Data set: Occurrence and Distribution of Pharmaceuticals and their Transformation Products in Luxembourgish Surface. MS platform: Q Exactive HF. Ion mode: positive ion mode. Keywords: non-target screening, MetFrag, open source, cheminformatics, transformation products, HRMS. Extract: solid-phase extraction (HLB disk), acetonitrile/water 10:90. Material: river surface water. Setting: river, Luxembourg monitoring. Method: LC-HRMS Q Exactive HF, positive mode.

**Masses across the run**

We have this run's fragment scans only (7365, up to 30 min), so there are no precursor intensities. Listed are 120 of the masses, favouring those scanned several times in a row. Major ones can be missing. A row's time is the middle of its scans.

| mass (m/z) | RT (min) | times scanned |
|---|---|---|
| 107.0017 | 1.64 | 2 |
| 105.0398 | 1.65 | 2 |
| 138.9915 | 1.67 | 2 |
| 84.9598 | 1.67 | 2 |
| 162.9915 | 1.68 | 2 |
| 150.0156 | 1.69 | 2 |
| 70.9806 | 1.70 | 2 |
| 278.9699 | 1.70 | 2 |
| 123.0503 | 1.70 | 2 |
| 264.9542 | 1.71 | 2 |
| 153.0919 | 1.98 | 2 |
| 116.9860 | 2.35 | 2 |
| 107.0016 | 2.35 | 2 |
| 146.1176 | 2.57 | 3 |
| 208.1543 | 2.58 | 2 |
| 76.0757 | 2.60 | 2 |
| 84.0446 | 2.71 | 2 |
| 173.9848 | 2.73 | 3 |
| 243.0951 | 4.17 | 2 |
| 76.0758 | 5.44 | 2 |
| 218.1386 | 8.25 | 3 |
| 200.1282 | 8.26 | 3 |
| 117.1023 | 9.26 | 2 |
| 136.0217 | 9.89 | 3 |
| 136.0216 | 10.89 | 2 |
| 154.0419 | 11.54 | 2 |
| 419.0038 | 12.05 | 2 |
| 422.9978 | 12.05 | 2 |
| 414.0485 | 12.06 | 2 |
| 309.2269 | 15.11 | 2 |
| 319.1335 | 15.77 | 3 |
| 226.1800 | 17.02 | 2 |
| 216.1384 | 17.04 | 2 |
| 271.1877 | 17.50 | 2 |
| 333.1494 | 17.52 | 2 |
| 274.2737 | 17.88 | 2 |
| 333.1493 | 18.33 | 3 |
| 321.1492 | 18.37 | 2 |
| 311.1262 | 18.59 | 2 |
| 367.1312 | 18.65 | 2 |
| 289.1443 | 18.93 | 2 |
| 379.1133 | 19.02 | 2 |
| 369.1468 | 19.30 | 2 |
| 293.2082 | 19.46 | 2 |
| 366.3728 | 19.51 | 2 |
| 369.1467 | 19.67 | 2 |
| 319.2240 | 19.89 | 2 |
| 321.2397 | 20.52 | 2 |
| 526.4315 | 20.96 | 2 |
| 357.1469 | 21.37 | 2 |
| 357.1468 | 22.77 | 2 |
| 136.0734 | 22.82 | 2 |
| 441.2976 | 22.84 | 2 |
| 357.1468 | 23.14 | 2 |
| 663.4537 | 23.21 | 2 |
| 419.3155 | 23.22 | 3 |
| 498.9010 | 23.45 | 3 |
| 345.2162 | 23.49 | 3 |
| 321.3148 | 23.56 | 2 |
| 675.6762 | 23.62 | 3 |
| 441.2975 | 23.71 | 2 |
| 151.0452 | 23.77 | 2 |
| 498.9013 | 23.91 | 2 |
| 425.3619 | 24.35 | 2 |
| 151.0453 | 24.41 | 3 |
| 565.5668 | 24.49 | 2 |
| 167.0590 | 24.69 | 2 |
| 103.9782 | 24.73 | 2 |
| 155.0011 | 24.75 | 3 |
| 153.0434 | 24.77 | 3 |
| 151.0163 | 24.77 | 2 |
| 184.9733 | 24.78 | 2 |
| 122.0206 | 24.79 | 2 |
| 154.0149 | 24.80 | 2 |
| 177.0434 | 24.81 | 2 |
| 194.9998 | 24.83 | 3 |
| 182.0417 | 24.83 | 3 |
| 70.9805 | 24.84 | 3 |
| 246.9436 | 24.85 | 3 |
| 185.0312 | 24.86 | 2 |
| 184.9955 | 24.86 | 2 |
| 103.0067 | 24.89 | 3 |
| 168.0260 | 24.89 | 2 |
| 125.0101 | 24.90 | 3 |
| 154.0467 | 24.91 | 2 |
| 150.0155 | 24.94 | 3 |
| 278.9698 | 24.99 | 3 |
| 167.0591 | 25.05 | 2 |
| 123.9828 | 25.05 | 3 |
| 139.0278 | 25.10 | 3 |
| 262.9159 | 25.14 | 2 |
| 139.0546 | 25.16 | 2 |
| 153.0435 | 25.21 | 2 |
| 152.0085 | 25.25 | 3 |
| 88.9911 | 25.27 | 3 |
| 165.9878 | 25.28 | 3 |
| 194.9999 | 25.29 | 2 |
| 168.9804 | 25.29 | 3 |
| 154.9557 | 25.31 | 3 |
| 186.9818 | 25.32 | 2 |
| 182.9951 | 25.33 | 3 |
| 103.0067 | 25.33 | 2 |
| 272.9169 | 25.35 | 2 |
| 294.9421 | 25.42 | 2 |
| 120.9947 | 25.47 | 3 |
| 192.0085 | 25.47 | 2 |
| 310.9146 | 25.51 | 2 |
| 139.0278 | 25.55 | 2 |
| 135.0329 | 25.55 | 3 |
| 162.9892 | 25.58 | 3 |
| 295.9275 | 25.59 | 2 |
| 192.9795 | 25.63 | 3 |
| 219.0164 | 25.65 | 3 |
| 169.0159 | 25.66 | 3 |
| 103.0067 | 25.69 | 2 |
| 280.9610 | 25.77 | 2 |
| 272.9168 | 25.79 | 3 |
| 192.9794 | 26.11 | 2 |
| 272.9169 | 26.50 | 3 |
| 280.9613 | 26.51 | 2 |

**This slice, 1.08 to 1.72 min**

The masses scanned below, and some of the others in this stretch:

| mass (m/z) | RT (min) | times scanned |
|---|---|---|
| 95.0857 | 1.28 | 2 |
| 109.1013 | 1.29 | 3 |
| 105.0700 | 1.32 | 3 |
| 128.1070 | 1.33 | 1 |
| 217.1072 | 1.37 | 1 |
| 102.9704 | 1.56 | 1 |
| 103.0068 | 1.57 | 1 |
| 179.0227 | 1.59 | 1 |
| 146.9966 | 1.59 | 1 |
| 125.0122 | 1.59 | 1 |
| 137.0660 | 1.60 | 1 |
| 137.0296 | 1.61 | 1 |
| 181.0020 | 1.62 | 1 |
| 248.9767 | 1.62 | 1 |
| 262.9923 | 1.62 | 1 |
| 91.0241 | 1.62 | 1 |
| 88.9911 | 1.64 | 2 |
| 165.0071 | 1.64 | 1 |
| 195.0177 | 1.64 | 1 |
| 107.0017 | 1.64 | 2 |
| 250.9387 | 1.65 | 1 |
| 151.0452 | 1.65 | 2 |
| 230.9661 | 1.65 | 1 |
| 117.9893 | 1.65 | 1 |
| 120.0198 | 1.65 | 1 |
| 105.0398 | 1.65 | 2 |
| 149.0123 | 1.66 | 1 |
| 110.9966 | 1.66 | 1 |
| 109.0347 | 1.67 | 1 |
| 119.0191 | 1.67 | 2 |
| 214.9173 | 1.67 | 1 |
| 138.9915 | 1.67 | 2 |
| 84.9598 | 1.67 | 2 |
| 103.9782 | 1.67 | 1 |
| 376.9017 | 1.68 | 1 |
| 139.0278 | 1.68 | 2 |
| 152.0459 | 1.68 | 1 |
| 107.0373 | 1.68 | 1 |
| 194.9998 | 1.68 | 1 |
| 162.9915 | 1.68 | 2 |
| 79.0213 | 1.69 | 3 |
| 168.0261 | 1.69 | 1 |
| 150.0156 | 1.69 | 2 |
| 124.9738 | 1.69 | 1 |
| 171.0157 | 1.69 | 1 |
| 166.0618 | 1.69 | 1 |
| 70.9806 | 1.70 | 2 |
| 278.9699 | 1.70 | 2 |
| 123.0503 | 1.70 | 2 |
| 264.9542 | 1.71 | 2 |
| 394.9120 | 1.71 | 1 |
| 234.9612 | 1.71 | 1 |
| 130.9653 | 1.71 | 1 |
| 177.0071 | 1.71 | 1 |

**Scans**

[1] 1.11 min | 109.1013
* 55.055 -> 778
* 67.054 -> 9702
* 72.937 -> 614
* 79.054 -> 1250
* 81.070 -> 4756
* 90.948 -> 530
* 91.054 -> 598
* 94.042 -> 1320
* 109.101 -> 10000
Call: The ion is C8H13+.
Assigned peaks: 55.055 C4H7+ (loss of C4H6) | 67.054 C5H7+ (loss of C3H6) | 79.054 C6H7+ (loss of C2H6) | 81.070 C6H9+ (loss of C2H4) | 109.101 C8H13+ (precursor)

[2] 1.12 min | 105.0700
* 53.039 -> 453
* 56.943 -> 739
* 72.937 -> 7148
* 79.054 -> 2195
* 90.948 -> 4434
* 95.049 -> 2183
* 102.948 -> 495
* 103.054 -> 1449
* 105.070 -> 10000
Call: Best ion formula, uncertain: C8H9+.

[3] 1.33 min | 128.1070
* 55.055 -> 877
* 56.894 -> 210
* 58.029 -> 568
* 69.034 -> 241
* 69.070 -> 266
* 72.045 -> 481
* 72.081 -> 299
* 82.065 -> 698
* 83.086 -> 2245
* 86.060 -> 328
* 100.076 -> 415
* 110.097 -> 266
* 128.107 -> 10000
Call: The ion is C7H14NO+.
Assigned peaks: 55.055 C4H7+ (loss of C3H7NO) | 58.029 C2H4NO+ (loss of C5H10) | 69.034 C4H5O+ (loss of C3H9N) | 69.070 C5H9+ (loss of C2H5NO) | 72.045 C3H6NO+ (loss of C4H8) | 72.081 C4H10N+ (loss of C3H4O) | 82.065 C5H8N+ (loss of C2H6O) | 83.086 C6H11+ (loss of CH3NO) | 86.060 C4H8NO+ (loss of C3H6) | 100.076 C5H10NO+ (loss of C2H4) | 110.097 C7H12N+ (loss of H2O) | 128.107 C7H14NO+ (precursor)

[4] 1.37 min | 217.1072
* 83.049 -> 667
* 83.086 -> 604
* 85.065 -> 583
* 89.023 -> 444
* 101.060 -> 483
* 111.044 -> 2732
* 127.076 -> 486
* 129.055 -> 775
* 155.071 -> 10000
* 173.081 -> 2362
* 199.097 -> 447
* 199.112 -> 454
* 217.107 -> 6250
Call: The ion is C10H17O5+.
Assigned peaks: 83.049 C5H7O+ | 83.086 C6H11+ | 85.065 C5H9O+ | 89.023 C3H5O3+ | 101.060 C5H9O2+ | 111.044 C6H7O2+ | 127.076 C7H11O2+ (loss of C3H6O3) | 129.055 C6H9O3+ (loss of C4H8O2) | 155.071 C8H11O3+ (loss of C2H6O2) | 173.081 C8H13O4+ (loss of C2H4O) | 199.097 C10H15O4+ (loss of H2O) | 217.107 C10H17O5+ (precursor)

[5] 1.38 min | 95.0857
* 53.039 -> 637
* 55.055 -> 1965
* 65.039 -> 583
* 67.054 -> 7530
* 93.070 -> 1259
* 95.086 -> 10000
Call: The ion is C7H11+.
Assigned peaks: 53.039 C4H5+ (loss of C3H6) | 55.055 C4H7+ (loss of C3H4) | 65.039 C5H5+ (loss of C2H6) | 67.054 C5H7+ (loss of C2H4) | 95.086 C7H11+ (precursor)

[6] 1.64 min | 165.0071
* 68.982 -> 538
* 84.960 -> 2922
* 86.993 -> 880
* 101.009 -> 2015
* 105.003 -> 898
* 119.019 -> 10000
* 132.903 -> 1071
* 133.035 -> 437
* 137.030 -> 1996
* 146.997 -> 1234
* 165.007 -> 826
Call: Probably not a sample metabolite as such: magnesium adduct ion, MgC3H9O4S+.

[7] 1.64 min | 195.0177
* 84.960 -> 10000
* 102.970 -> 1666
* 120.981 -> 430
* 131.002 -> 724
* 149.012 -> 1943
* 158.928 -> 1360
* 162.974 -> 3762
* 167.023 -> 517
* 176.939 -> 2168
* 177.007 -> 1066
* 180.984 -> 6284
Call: Reads as inorganic or metal-containing ion.

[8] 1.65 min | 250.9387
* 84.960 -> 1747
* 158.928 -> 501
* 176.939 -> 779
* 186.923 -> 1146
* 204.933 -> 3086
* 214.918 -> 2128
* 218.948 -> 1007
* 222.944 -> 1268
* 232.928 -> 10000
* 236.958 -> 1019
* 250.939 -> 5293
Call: Reads as inorganic or metal-containing ion.

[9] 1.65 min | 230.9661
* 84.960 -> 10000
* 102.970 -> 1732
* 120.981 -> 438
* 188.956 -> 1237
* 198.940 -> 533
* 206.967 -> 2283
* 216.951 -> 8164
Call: Reads as inorganic or metal-containing ion.

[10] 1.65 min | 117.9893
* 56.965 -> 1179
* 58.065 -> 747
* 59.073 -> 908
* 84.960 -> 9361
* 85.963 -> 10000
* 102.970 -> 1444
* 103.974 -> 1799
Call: Reads as inorganic or metal-containing ion.

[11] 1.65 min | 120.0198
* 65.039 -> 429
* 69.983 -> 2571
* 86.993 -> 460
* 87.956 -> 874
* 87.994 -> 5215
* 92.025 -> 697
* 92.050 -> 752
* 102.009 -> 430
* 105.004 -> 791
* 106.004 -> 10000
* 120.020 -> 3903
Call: Best ion formula, uncertain: C5H2N3O+. May be an in-source fragment.
Assigned peaks: 92.025 C4H2N3+ (loss of CO) | 106.004 C4N3O+ (loss of CH2) | 120.020 C5H2N3O+ (precursor)

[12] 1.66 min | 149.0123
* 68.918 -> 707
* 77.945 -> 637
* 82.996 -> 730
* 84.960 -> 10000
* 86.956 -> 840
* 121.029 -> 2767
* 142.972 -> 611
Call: Reads as inorganic or metal-containing ion.

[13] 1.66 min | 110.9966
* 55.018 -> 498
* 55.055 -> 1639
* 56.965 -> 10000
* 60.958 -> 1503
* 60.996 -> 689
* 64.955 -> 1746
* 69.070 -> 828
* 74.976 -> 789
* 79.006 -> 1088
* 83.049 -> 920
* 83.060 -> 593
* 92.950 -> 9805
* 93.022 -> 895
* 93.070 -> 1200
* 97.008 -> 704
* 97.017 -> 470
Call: Probably not a sample metabolite as such: calcium adduct ion, CaCH6NONa+.

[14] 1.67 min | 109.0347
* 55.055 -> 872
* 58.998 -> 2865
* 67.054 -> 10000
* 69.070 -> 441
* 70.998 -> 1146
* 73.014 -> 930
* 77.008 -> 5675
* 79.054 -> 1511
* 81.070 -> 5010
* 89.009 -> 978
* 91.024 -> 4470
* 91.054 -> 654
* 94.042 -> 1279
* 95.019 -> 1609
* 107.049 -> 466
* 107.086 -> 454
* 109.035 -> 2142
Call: Probably not a sample metabolite as such: magnesium adduct ion, MgCH9O4+.

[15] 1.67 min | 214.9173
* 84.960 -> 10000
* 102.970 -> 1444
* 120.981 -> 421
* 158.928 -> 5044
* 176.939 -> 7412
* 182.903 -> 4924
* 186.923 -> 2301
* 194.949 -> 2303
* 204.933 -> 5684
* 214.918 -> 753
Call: Reads as inorganic or metal-containing ion.

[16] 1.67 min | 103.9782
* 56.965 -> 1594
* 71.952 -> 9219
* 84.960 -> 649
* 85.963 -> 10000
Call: Reads as inorganic or metal-containing ion.

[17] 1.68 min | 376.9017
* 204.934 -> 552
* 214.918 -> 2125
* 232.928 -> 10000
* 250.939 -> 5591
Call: Reads as inorganic or metal-containing ion.

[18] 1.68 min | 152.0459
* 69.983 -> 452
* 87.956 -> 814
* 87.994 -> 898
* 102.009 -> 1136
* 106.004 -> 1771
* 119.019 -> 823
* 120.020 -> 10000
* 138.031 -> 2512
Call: Likely formula C6H5N3O2 ([M+H]+, ion C6H6N3O2+).
Assigned peaks: 106.004 C4N3O+ (loss of C2H6O) | 138.031 C5H4N3O2+ (loss of CH2)

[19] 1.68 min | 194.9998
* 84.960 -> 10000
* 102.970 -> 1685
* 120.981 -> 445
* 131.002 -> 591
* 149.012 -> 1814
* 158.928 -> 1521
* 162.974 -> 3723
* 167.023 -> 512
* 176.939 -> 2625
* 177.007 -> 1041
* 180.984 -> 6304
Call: Reads as inorganic or metal-containing ion.

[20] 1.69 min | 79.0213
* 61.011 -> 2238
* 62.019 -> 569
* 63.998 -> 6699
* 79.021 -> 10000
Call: Dimethyl sulfoxide, C[S+](C)[O-]; C2H6OS, [M+H]+. No standard was run.
Assigned peaks: 61.011 C2H5S+ (loss of H2O) | 79.021 C2H7OS+ (precursor)
Chance of each structure for C2H6OS [M+H]+: Dimethyl sulfoxide, C[S+](C)[O-]: 0.90 | none of these: 0.10

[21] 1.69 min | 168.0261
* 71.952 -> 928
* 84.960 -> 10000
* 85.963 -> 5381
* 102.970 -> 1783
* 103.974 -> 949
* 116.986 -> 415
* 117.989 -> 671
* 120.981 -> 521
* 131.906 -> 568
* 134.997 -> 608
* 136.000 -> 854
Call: Reads as inorganic or metal-containing ion.

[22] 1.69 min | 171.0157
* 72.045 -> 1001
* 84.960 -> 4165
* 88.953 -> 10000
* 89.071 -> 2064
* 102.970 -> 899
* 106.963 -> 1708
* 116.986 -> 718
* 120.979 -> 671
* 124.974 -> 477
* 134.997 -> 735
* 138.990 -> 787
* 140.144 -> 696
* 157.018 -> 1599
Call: Best ion formula, uncertain: C7H4N2NaO2+. Another ion of the same compound would help confirm this. Much of the strong signal is not assigned to this ion.

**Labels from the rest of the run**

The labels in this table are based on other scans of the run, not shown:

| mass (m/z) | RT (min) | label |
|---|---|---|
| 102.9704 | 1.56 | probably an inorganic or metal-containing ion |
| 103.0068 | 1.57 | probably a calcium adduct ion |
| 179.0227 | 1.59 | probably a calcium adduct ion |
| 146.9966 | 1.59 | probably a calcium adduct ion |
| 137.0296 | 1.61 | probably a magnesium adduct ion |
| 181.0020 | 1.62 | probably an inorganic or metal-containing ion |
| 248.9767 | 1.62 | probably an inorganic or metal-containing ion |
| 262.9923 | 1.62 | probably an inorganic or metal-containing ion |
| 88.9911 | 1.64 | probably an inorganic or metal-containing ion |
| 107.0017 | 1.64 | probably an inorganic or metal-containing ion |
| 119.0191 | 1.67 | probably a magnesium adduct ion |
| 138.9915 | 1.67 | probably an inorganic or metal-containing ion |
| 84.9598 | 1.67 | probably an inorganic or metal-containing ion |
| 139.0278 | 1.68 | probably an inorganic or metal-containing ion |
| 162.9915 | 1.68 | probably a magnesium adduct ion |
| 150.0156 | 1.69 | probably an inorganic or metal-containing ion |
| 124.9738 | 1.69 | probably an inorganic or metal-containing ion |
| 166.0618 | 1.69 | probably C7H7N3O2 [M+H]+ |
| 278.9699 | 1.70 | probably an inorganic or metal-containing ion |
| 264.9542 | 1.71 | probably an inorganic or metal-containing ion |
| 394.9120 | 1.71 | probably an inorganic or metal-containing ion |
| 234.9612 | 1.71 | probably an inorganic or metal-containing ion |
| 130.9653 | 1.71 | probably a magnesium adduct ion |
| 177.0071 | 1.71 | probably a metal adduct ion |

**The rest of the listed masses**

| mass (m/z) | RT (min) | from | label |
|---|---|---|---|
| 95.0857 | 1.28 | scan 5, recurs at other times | C7H11+ (perhaps background, or a peak's tail) |
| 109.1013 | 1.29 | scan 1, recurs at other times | C8H13+ (perhaps background, or a peak's tail) |
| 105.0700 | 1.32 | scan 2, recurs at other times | tentatively C8H9+ (perhaps background, or a peak's tail) |
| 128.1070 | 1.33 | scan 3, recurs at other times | C7H14NO+ (perhaps background, or a peak's tail) |
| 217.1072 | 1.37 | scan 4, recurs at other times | C10H17O5+ (perhaps background, or a peak's tail) |
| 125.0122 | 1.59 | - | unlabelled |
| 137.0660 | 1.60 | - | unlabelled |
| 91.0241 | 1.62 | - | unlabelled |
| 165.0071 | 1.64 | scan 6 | probably a magnesium adduct ion |
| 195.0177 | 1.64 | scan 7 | probably an inorganic or metal-containing ion |
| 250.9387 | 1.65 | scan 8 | probably an inorganic or metal-containing ion |
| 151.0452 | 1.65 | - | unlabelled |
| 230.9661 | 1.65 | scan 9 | probably an inorganic or metal-containing ion |
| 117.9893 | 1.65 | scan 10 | probably an inorganic or metal-containing ion |
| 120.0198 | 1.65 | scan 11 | tentatively C5H2N3O+ |
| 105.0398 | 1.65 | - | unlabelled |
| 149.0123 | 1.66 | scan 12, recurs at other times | probably an inorganic or metal-containing ion (perhaps background, or a peak's tail) |
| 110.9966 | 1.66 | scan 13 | probably a calcium adduct ion |
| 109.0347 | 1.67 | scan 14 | probably a magnesium adduct ion |
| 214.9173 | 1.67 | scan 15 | probably an inorganic or metal-containing ion |
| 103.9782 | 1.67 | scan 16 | probably an inorganic or metal-containing ion |
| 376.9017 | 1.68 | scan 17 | probably an inorganic or metal-containing ion |
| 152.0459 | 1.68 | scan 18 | probably C6H5N3O2 [M+H]+ |
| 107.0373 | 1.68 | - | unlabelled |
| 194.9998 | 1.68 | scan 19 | probably an inorganic or metal-containing ion |
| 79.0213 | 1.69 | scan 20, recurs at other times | Dimethyl sulfoxide, C2H6OS [M+H]+, usually a lab contaminant (perhaps background, or a peak's tail) |
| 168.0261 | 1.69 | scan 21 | probably an inorganic or metal-containing ion |
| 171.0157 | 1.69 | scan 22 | tentatively C7H4N2NaO2+ (the spectrum may be mixed) |
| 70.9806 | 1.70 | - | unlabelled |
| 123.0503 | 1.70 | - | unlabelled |